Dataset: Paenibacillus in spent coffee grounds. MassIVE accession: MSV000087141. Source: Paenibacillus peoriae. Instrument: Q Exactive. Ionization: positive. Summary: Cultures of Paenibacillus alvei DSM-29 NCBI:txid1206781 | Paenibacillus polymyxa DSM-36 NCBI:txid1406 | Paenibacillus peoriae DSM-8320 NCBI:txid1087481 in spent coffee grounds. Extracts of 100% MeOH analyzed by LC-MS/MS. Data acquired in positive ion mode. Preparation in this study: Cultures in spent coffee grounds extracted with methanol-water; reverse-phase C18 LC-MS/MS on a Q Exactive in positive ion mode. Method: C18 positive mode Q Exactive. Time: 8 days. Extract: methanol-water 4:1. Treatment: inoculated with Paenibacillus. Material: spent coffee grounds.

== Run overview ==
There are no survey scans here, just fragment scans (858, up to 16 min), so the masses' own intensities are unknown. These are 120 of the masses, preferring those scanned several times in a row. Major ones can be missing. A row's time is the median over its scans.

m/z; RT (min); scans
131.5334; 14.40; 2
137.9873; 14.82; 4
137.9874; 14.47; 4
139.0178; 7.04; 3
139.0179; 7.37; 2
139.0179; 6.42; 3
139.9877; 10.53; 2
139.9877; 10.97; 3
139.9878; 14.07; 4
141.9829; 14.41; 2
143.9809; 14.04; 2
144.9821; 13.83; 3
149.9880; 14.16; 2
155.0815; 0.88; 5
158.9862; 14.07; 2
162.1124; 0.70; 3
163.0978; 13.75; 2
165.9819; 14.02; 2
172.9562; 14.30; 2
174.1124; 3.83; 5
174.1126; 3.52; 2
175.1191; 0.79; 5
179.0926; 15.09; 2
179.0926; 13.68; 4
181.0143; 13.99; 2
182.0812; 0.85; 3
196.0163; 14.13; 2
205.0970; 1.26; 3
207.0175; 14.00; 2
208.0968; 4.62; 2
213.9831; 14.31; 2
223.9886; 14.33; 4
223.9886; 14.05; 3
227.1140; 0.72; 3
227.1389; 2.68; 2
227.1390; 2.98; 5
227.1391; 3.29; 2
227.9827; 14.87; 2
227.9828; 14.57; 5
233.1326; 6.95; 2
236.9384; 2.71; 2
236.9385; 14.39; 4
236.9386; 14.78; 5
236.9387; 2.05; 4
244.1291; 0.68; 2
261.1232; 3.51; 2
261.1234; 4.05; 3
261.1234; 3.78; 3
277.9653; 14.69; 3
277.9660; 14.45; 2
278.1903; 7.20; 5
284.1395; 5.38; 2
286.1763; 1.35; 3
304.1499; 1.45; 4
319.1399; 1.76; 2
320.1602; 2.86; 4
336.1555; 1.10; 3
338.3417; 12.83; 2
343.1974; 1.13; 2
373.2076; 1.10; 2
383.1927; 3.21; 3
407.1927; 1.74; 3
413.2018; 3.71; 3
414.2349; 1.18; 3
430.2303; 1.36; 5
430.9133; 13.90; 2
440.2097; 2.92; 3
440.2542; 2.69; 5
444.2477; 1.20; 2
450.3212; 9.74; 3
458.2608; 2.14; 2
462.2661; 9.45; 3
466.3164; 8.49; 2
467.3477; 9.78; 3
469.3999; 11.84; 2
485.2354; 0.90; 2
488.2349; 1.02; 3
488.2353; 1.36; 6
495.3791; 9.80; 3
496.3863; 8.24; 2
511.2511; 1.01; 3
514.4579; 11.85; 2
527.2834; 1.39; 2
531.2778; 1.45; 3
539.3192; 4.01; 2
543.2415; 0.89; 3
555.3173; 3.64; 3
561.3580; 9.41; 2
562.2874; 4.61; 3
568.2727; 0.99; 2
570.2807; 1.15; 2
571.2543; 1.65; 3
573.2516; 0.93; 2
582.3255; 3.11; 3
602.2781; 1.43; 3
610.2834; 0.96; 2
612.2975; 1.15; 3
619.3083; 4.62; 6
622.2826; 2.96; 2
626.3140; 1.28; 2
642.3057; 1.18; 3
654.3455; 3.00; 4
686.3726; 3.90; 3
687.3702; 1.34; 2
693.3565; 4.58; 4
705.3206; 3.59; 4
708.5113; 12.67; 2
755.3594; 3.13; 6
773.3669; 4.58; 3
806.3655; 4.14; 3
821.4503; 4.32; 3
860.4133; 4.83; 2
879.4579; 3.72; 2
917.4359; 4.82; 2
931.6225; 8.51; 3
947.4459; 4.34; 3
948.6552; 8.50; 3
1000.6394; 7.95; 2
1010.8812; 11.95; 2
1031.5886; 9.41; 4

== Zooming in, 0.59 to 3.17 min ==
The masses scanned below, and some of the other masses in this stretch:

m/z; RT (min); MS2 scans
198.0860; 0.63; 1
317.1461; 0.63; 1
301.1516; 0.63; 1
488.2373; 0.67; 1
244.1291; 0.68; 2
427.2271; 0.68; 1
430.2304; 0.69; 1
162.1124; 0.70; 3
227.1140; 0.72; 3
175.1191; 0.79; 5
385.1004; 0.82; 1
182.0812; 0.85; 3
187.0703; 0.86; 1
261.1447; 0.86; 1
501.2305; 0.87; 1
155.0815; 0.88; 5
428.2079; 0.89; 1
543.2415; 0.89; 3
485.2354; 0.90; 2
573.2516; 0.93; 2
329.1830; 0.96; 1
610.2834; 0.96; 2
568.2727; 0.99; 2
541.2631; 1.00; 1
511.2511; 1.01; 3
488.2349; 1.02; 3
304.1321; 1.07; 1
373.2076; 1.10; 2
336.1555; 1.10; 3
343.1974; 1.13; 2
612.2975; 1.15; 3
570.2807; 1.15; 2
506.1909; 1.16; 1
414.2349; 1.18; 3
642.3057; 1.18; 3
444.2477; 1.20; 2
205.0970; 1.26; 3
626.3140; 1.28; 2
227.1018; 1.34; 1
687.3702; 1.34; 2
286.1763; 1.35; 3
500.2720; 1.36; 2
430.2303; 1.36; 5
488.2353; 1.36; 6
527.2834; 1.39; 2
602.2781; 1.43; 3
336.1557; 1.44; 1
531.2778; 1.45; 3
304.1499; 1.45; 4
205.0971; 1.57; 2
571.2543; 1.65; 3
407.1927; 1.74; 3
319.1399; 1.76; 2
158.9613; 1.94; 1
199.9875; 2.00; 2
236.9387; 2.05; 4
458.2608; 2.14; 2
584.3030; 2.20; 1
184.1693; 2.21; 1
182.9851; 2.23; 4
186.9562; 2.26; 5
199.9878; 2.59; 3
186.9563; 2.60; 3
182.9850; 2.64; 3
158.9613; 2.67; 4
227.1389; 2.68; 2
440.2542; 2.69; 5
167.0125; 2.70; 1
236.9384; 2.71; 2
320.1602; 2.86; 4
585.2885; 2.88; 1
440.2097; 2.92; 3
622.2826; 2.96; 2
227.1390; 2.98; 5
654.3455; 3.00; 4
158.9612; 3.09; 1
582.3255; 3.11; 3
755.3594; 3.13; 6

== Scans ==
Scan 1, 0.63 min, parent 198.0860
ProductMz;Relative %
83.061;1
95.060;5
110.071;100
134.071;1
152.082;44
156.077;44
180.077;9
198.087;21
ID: Losses from the precursor: CH2O2 to 152.082. Low-mass fragments fit 156.077 C6H10N3O2+, 152.082 C7H10N3O+, 110.071 C5H8N3+. Often a marker: 110.071 (histidine immonium); isomers are possible. No confident formula. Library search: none.

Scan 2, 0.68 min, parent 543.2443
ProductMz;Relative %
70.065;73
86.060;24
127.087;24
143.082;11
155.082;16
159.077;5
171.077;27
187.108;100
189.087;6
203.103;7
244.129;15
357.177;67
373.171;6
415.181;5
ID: Low-mass fragments fit 171.077 C7H11N2O3+, 159.077 C6H11N2O3+, 155.082 C7H11N2O2+, 143.082 C6H11N2O2+, 127.087 C6H11N2O+, 86.060 C4H8NO+, 70.065 C4H8N+. Often a marker: 70.065 (proline immonium); isomers are possible. Ranked ion formulas (unconfirmed): C27H35N4O8+ 0.11. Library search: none.

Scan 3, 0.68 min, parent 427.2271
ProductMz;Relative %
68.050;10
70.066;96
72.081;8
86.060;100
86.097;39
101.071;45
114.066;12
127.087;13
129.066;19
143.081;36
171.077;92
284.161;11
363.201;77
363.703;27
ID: Low-mass fragments fit 171.077 C7H11N2O3+, 143.081 C6H11N2O2+, 129.066 C5H9N2O2+, 127.087 C6H11N2O+, 114.066 C4H8N3O+, 101.071 C4H9N2O+, 86.097 C5H12N+, 86.060 C4H8NO+, 72.081 C4H10N+, 70.066 C4H8N+, 68.050 C4H6N+. Often a marker: 70.066 (proline immonium); isomers are possible. No confident formula. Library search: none.

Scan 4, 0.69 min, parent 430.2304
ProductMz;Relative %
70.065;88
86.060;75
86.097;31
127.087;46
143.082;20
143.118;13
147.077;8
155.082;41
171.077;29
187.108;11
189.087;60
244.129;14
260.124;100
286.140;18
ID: Likely formula C18H31N5O7 ([M+H]+, ion C18H32N5O7+).
Peak assignments:
  286.140 C12H20N3O5+
  260.124 C10H18N3O5+
  244.129 C10H18N3O4+
  189.087 C7H13N2O4+
  187.108 C8H15N2O3+
  171.077 C7H11N2O3+
  155.082 C7H11N2O2+
  147.077 C5H11N2O3+
  143.118 C7H15N2O+
  143.082 C6H11N2O2+
  127.087 C6H11N2O+
  86.097 C5H12N+
  86.060 C4H8NO+
  70.065 C4H8N+

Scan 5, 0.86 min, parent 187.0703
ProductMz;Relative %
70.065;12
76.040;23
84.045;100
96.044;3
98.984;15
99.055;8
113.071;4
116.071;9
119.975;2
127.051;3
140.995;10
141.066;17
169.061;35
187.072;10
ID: Losses from the precursor: H2O to 169.061, CH2O2 to 141.066. Low-mass fragments fit 169.061 C7H9N2O3+, 141.066 C6H9N2O2+, 116.071 C5H10NO2+, 99.055 C4H7N2O+, 84.045 C4H6NO+, 76.040 C2H6NO2+, 70.065 C4H8N+. Often a marker: 84.045 (glutamate or glutamine fragment); isomers are possible. No confident formula. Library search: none.

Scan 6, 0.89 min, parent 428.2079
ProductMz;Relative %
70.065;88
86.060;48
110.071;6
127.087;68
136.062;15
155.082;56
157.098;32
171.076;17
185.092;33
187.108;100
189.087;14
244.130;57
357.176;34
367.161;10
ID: Low-mass fragments fit 171.076 C7H11N2O3+, 157.098 C7H13N2O2+, 155.082 C7H11N2O2+, 136.062 C5H6N5+, 127.087 C6H11N2O+, 110.071 C5H8N3+, 86.060 C4H8NO+, 70.065 C4H8N+. Often a marker: 70.065 (proline immonium); isomers are possible. No confident formula. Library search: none.

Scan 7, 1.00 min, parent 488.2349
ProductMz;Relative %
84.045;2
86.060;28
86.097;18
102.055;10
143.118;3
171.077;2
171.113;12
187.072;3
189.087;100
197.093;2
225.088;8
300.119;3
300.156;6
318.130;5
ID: Likely formula C20H33N5O9 ([M+H]+, ion C20H34N5O9+). A better scan would help confirm this.
Peak assignments:
  318.130 C12H20N3O7+
  300.156 C13H22N3O5+
  225.088 C10H13N2O4+
  189.087 C7H13N2O4+
  171.113 C8H15N2O2+
  102.055 C4H8NO2+
  86.097 C5H12N+
  86.060 C4H8NO+
Possible structures for C20H33N5O9 [M+H]+ (probability):
  CC(C)CC(NC(=O)CN)C(=O)N1CC(O)CC1C(=O)NCC(=O)NC(CCC(=O)O)C(=O)O 0.33
  CCC(C)C(NC(=O)CN)C(=O)N1CC(O)CC1C(=O)NCC(=O)NC(CCC(=O)O)C(=O)O (in silico) 0.04
  something else 0.63

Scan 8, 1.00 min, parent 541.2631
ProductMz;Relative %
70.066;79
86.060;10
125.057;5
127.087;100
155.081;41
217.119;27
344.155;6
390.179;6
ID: Ion formula probably C23H37N6O9+.
Peak assignments:
  155.081 C7H11N2O2+
  127.087 C6H11N2O+
  86.060 C4H8NO+
  70.066 C4H8N+

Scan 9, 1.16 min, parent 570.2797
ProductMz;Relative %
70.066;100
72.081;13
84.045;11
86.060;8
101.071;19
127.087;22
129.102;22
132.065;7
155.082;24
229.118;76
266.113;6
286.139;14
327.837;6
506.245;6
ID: Low-mass fragments fit 155.082 C7H11N2O2+, 129.102 C6H13N2O+, 127.087 C6H11N2O+, 101.071 C4H9N2O+, 86.060 C4H8NO+, 84.045 C4H6NO+, 72.081 C4H10N+, 70.066 C4H8N+. Often a marker: 70.066 (proline immonium); isomers are possible. No confident formula. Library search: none.

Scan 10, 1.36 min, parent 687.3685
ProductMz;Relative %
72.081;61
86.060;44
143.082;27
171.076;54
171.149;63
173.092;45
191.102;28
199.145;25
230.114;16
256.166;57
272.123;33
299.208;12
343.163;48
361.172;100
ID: Low-mass fragments fit 173.092 C7H13N2O3+, 171.149 C9H19N2O+, 171.076 C7H11N2O3+, 143.082 C6H11N2O2+, 86.060 C4H8NO+, 72.081 C4H10N+. No confident formula. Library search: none.

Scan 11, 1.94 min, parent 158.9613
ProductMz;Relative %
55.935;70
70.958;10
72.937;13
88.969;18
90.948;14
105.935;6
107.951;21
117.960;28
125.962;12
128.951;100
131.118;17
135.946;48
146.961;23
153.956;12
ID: Reads as salt cluster ion.

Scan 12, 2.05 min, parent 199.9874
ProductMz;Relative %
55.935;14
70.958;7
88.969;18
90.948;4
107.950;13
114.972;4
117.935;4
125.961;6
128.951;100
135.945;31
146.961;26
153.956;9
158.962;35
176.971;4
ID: Reads as inorganic or metal-containing ion.

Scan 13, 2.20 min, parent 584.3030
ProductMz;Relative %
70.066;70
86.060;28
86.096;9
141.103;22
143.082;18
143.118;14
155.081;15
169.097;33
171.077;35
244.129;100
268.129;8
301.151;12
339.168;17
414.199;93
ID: Ion formula probably C25H42N7O9+.
Peak assignments:
  414.199 C17H28N5O7+
  339.168 C15H23N4O5+
  268.129 C12H18N3O4+
  244.129 C10H18N3O4+
  171.077 C7H11N2O3+
  169.097 C8H13N2O2+
  155.081 C7H11N2O2+
  143.118 C7H15N2O+
  143.082 C6H11N2O2+
  141.103 C7H13N2O+
  86.096 C5H12N+
  86.060 C4H8NO+
  70.066 C4H8N+

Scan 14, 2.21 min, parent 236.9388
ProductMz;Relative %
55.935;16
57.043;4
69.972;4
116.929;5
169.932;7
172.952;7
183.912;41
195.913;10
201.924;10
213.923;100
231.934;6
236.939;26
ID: Reads as inorganic or metal-containing ion.

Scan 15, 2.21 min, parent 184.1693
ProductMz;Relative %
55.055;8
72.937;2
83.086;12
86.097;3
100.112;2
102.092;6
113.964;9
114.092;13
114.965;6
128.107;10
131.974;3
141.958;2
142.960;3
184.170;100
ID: Likely formula C11H21NO ([M+H]+, ion C11H22NO+).
Peak assignments:
  184.170 precursor
  128.107 C7H14NO+
  114.092 C6H12NO+
  102.092 C5H12NO+
  100.112 C6H14N+
  86.097 C5H12N+
  83.086 C6H11+
  55.055 C4H7+

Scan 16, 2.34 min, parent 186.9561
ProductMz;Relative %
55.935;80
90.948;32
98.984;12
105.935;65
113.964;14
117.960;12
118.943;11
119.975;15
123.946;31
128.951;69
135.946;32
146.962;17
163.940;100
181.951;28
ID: Reads as inorganic or metal-containing ion.

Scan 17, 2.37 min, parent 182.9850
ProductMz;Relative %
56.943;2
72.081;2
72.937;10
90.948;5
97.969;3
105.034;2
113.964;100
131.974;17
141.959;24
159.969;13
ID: Reads as inorganic or metal-containing ion.

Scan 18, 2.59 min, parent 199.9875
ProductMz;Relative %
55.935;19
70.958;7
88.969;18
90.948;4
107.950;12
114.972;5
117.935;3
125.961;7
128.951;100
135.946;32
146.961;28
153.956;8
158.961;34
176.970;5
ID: Reads as inorganic or metal-containing ion.

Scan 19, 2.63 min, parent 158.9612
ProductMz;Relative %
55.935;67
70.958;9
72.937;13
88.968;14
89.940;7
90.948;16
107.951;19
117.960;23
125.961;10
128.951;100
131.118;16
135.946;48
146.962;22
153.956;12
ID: Reads as inorganic or metal-containing ion.

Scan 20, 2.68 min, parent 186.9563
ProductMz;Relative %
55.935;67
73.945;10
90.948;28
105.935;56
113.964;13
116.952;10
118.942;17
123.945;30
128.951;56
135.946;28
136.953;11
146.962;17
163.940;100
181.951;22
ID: Reads as inorganic or metal-containing ion.

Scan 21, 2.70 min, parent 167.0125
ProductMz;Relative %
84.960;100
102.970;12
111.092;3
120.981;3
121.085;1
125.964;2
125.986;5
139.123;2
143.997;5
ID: Reads as calcium adduct ion (CaC5H7N2O2+).

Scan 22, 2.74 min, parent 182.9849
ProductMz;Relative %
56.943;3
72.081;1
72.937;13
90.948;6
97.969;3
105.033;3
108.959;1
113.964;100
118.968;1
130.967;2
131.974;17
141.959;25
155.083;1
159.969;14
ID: Reads as inorganic or metal-containing ion.

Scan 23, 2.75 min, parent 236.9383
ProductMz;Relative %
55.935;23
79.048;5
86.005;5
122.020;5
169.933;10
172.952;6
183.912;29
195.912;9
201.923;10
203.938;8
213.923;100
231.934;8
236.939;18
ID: Reads as inorganic or metal-containing ion.

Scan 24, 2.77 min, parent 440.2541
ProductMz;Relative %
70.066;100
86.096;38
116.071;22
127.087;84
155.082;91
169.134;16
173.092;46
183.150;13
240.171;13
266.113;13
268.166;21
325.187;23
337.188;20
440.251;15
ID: Ranked ion formulas (unconfirmed): C25H34N3O4+ 0.85. If right, neutral C25H33N3O4, [M+H]+. If C25H34N3O4+: assigned ions: 268.166 C13H22N3O3+, 266.113 C12H16N3O4+, 240.171 C12H22N3O2+, 183.150 C10H19N2O+, 173.092 C7H13N2O3+, 169.134 C9H17N2O+, 155.082 C7H11N2O2+, 127.087 C6H11N2O+, 116.071 C5H10NO2+, 86.096 C5H12N+, 70.066 C4H8N+. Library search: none.

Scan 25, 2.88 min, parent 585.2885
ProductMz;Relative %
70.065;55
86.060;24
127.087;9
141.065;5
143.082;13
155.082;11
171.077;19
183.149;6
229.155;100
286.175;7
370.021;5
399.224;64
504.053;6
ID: Likely formula C25H40N6O10 ([M+H]+, ion C25H41N6O10+).
Peak assignments:
  399.224 C18H31N4O6+
  229.155 C11H21N2O3+
  183.149 C10H19N2O+
  171.077 C7H11N2O3+
  155.082 C7H11N2O2+
  143.082 C6H11N2O2+
  141.065 C6H9N2O2+
  127.087 C6H11N2O+
  86.060 C4H8NO+
  70.065 C4H8N+

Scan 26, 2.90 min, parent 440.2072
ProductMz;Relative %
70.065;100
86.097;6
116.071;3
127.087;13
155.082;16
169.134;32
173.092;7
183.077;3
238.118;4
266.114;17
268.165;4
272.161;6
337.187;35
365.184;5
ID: Low-mass fragments fit 173.092 C7H13N2O3+, 169.134 C9H17N2O+, 155.082 C7H11N2O2+, 127.087 C6H11N2O+, 86.097 C5H12N+, 70.065 C4H8N+. Often a marker: 70.065 (proline immonium); isomers are possible. No confident formula. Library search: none.

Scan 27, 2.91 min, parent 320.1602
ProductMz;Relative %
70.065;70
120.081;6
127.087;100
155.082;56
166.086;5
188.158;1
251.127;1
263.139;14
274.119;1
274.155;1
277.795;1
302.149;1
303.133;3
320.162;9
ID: Tentatively Gly-Phe-Pro, NCC(=O)NC(Cc1ccccc1)C(=O)N1CCCC1C(=O)O or a related isomer (C16H21N3O4, [M+H]+).
Peak assignments:
  320.162 precursor
  263.139 C14H19N2O3+
  166.086 C9H12NO2+
  155.082 C7H11N2O2+
  127.087 C6H11N2O+
  120.081 C8H10N+
  70.065 C4H8N+
Possible structures for C16H21N3O4 [M+H]+ (probability):
  Gly-Phe-Pro, NCC(=O)NC(Cc1ccccc1)C(=O)N1CCCC1C(=O)O 0.34
  Gly-Pro-Phe, NCC(=O)N1CCCC1C(=O)NC(Cc1ccccc1)C(=O)O 0.15
  something else 0.51

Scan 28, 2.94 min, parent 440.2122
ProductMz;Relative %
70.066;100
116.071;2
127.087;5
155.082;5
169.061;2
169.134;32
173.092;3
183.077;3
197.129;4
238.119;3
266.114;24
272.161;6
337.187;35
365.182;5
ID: Low-mass fragments fit 169.134 C9H17N2O+, 155.082 C7H11N2O2+, 70.066 C4H8N+. Often a marker: 70.066 (proline immonium); isomers are possible. No confident formula. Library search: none.

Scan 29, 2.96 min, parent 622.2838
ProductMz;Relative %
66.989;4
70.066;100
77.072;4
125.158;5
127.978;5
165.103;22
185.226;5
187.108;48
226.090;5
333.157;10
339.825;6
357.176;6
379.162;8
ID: Likely formula C27H39N7O10 ([M+H]+, ion C27H40N7O10+). Class: Polypeptides.
Peak assignments:
  379.162 C17H23N4O6+
  357.176 C14H29O10+
  187.108 C8H15N2O3+
  185.226 C13H29+
  165.103 C9H13N2O+
  77.072 C2H9N2O+
  70.066 C4H8N+
Possible structures for C27H39N7O10 [M+H]+ (probability):
  CC(NC(=O)C1CCCN1C(=O)CNC(=O)C1CC(O)CN1C(=O)C1CCCN1C(=O)CNC(=O)C1CCC(=O)N1)C(=O)O (in silico) 0.18
  something else 0.82

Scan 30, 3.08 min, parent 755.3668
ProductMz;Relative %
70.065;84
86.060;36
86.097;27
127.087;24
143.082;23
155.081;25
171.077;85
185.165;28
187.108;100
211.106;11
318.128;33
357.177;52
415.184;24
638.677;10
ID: Low-mass fragments fit 171.077 C7H11N2O3+, 155.081 C7H11N2O2+, 143.082 C6H11N2O2+, 127.087 C6H11N2O+, 86.097 C5H12N+, 86.060 C4H8NO+, 70.065 C4H8N+. Often a marker: 86.097 (leucine or isoleucine immonium), 70.065 (proline immonium); isomers are possible. Ranked ion formulas (unconfirmed): C30H55N6O16+ 0.10. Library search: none.

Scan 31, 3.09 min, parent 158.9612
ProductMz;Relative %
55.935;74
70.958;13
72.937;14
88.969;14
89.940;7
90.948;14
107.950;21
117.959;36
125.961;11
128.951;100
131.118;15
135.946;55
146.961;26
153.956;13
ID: Reads as inorganic or metal-containing ion.

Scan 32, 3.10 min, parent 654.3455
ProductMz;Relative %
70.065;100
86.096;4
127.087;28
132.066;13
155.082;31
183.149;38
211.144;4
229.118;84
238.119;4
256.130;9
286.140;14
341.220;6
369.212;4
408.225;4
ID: Likely formula C29H47N7O10 ([M+H]+, ion C29H48N7O10+). Class: Polypeptides.
Peak assignments:
  408.225 C19H30N5O5+
  369.212 C16H33O9+
  341.220 C16H29N4O4+
  286.140 C12H20N3O5+
  238.119 C11H16N3O3+
  229.118 C10H17N2O4+
  211.144 C11H19N2O2+
  183.149 C10H19N2O+
  155.082 C7H11N2O2+
  132.066 C5H10NO3+
  127.087 C6H11N2O+
  70.065 C4H8N+

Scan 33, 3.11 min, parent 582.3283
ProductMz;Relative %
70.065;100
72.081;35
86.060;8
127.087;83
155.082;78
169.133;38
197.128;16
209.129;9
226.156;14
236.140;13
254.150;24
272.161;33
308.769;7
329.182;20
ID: Low-mass fragments fit 169.133 C9H17N2O+, 155.082 C7H11N2O2+, 127.087 C6H11N2O+, 86.060 C4H8NO+, 72.081 C4H10N+, 70.065 C4H8N+. Often a marker: 70.065 (proline immonium); isomers are possible. Ranked ion formulas (unconfirmed): C31H44N5O6+ 0.16. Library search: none.

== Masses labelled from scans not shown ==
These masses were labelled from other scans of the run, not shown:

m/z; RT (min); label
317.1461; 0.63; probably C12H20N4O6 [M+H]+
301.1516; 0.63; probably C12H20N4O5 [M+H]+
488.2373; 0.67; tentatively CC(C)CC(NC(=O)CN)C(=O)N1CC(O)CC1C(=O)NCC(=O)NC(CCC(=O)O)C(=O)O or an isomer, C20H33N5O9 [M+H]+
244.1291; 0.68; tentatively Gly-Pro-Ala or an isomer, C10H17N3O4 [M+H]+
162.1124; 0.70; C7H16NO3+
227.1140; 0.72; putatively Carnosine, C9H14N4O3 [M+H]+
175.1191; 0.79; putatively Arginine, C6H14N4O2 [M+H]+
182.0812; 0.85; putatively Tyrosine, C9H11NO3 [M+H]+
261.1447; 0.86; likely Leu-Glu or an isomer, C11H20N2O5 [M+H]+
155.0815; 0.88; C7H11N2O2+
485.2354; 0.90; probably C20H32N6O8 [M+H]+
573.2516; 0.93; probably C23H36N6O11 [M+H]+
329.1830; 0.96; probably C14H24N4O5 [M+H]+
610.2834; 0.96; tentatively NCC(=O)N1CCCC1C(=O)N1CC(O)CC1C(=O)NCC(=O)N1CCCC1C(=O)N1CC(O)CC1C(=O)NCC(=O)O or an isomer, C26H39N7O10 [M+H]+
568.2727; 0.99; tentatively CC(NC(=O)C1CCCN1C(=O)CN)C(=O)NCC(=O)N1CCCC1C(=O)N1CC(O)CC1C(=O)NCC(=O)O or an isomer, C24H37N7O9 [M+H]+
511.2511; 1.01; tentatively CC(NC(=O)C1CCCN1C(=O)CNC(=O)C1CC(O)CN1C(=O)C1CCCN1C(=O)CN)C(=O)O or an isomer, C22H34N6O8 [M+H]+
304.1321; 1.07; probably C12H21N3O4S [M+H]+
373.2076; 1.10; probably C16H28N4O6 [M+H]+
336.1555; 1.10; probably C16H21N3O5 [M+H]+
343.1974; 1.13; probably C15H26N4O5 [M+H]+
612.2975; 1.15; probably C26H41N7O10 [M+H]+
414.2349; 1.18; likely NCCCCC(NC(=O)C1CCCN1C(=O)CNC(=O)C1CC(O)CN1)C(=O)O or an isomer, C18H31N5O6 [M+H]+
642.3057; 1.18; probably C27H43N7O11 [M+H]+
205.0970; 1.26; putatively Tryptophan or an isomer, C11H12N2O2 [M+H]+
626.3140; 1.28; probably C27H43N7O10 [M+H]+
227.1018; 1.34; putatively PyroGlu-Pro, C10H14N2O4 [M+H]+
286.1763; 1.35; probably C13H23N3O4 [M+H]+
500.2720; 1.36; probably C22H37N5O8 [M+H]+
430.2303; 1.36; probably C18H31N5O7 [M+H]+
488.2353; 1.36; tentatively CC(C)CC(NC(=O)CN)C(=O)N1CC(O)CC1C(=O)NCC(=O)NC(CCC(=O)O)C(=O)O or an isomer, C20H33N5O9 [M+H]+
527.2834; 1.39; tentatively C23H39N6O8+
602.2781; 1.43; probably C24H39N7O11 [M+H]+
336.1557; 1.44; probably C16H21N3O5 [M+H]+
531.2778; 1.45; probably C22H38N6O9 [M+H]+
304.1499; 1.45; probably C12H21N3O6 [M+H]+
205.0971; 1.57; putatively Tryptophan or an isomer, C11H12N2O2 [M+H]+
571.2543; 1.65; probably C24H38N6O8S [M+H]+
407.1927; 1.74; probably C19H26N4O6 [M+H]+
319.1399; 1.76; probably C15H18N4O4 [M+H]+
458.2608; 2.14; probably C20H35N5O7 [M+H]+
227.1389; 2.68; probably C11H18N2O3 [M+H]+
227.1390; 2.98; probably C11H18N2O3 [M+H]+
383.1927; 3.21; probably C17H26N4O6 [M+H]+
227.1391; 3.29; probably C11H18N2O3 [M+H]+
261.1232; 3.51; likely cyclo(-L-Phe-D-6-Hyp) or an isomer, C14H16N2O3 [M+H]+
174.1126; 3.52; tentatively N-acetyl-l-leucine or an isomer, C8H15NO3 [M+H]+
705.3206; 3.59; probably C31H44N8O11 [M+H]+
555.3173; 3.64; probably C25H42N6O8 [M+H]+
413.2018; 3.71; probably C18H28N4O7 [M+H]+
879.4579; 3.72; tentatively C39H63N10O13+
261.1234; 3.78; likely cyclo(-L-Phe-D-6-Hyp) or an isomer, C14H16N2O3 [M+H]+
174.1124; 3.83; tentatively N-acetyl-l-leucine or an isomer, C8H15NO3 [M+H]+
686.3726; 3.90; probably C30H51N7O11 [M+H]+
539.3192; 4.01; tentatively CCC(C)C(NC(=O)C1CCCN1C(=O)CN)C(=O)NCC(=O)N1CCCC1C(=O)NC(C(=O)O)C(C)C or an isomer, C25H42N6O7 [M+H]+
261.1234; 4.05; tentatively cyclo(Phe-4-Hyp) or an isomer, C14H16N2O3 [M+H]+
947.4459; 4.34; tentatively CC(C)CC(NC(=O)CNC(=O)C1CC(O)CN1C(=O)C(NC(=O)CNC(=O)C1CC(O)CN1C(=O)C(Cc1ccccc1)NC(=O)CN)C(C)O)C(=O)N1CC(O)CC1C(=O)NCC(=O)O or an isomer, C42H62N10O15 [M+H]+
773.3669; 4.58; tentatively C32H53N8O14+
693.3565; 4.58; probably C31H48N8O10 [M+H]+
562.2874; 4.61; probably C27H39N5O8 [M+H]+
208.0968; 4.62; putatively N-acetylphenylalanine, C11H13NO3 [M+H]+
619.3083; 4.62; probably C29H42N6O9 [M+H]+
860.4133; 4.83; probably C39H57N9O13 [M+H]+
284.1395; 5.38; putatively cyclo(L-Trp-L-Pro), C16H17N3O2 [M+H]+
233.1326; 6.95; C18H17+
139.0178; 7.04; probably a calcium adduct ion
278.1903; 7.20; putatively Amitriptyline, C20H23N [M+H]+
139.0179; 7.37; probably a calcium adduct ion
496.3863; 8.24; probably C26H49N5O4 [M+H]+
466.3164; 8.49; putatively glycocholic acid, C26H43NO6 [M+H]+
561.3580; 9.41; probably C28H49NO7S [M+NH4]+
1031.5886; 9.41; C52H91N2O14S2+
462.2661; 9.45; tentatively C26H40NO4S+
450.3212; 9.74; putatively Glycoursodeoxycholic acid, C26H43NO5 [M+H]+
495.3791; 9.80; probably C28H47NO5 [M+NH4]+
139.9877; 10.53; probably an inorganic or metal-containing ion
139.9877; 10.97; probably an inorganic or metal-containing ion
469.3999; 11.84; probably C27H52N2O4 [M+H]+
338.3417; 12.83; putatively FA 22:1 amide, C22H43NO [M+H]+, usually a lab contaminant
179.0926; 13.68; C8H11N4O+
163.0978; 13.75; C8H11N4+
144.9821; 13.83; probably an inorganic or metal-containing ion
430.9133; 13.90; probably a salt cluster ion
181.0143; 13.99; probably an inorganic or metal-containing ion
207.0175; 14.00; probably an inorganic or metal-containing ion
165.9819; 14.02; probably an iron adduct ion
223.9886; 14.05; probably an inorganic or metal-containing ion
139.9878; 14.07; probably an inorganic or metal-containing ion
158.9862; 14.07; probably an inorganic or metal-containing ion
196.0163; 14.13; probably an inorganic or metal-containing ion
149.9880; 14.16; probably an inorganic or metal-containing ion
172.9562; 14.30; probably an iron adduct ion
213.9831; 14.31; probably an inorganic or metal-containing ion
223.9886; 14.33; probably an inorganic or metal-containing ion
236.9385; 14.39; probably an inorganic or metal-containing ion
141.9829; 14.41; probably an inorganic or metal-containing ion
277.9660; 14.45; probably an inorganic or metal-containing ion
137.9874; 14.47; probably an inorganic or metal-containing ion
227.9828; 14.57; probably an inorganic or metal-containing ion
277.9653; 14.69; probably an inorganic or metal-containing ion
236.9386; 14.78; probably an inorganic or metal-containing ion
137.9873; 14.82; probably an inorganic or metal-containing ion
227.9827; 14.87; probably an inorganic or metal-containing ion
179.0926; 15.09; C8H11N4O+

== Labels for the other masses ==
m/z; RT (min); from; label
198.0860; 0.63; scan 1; unknown
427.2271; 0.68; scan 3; unknown
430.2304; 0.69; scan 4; probably C18H31N5O7 [M+H]+
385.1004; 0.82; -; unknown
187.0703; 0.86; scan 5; unknown
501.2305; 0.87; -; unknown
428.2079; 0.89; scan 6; unknown
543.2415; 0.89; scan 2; unknown
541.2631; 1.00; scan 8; tentatively C23H37N6O9+
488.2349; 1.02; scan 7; probably C20H33N5O9 [M+H]+
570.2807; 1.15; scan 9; unknown
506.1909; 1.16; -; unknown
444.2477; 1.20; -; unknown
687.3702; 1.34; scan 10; unknown
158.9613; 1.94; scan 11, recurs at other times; probably a salt cluster ion (perhaps background, or a peak's tail)
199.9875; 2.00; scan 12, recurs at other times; probably an inorganic or metal-containing ion (perhaps background, or a peak's tail)
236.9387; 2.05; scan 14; probably an inorganic or metal-containing ion
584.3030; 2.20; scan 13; tentatively C25H42N7O9+
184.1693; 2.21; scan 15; probably C11H21NO [M+H]+
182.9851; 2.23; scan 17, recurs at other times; probably an inorganic or metal-containing ion (perhaps background, or a peak's tail)
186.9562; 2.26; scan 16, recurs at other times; probably an inorganic or metal-containing ion (perhaps background, or a peak's tail)
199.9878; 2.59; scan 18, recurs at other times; probably an inorganic or metal-containing ion (perhaps background, or a peak's tail)
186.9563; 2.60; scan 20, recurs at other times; probably an inorganic or metal-containing ion (perhaps background, or a peak's tail)
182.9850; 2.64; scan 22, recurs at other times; probably an inorganic or metal-containing ion (perhaps background, or a peak's tail)
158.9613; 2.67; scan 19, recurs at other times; probably an inorganic or metal-containing ion (perhaps background, or a peak's tail)
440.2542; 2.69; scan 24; unknown
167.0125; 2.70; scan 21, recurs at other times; probably a calcium adduct ion (perhaps background, or a peak's tail)
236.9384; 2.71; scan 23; probably an inorganic or metal-containing ion
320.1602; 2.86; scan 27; tentatively Gly-Phe-Pro or an isomer, C16H21N3O4 [M+H]+
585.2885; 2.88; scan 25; probably C25H40N6O10 [M+H]+
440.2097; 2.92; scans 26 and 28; unknown
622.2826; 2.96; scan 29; probably C27H39N7O10 [M+H]+
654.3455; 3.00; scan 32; probably C29H47N7O10 [M+H]+
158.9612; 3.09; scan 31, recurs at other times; probably an inorganic or metal-containing ion (perhaps background, or a peak's tail)
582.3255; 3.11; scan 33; unknown
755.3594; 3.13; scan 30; unknown
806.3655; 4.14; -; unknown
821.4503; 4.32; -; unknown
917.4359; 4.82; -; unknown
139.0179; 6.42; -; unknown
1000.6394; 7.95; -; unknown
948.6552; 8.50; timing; probably [2M+NH4]+ of the molecule that gives 466.3164 (putatively glycocholic acid)
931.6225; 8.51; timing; probably [2M+H]+ of the molecule that gives 466.3164 (putatively glycocholic acid)
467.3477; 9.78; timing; probably [M+NH4]+ of the molecule that gives 450.3212 (putatively Glycoursodeoxycholic acid)
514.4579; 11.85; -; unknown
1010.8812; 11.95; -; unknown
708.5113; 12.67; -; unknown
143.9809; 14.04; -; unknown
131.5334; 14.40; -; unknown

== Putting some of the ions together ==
- At 8.49 min, 3 masses probably come from one molecule, putatively glycocholic acid (C26H43NO6): 466.3164 [M+H]+, 931.6225 [2M+H]+ and 948.6552 [2M+NH4]+.
- At 9.74 min, 2 masses probably come from one molecule, putatively Glycoursodeoxycholic acid (C26H43NO5): 450.3212 [M+H]+ and 467.3477 [M+NH4]+.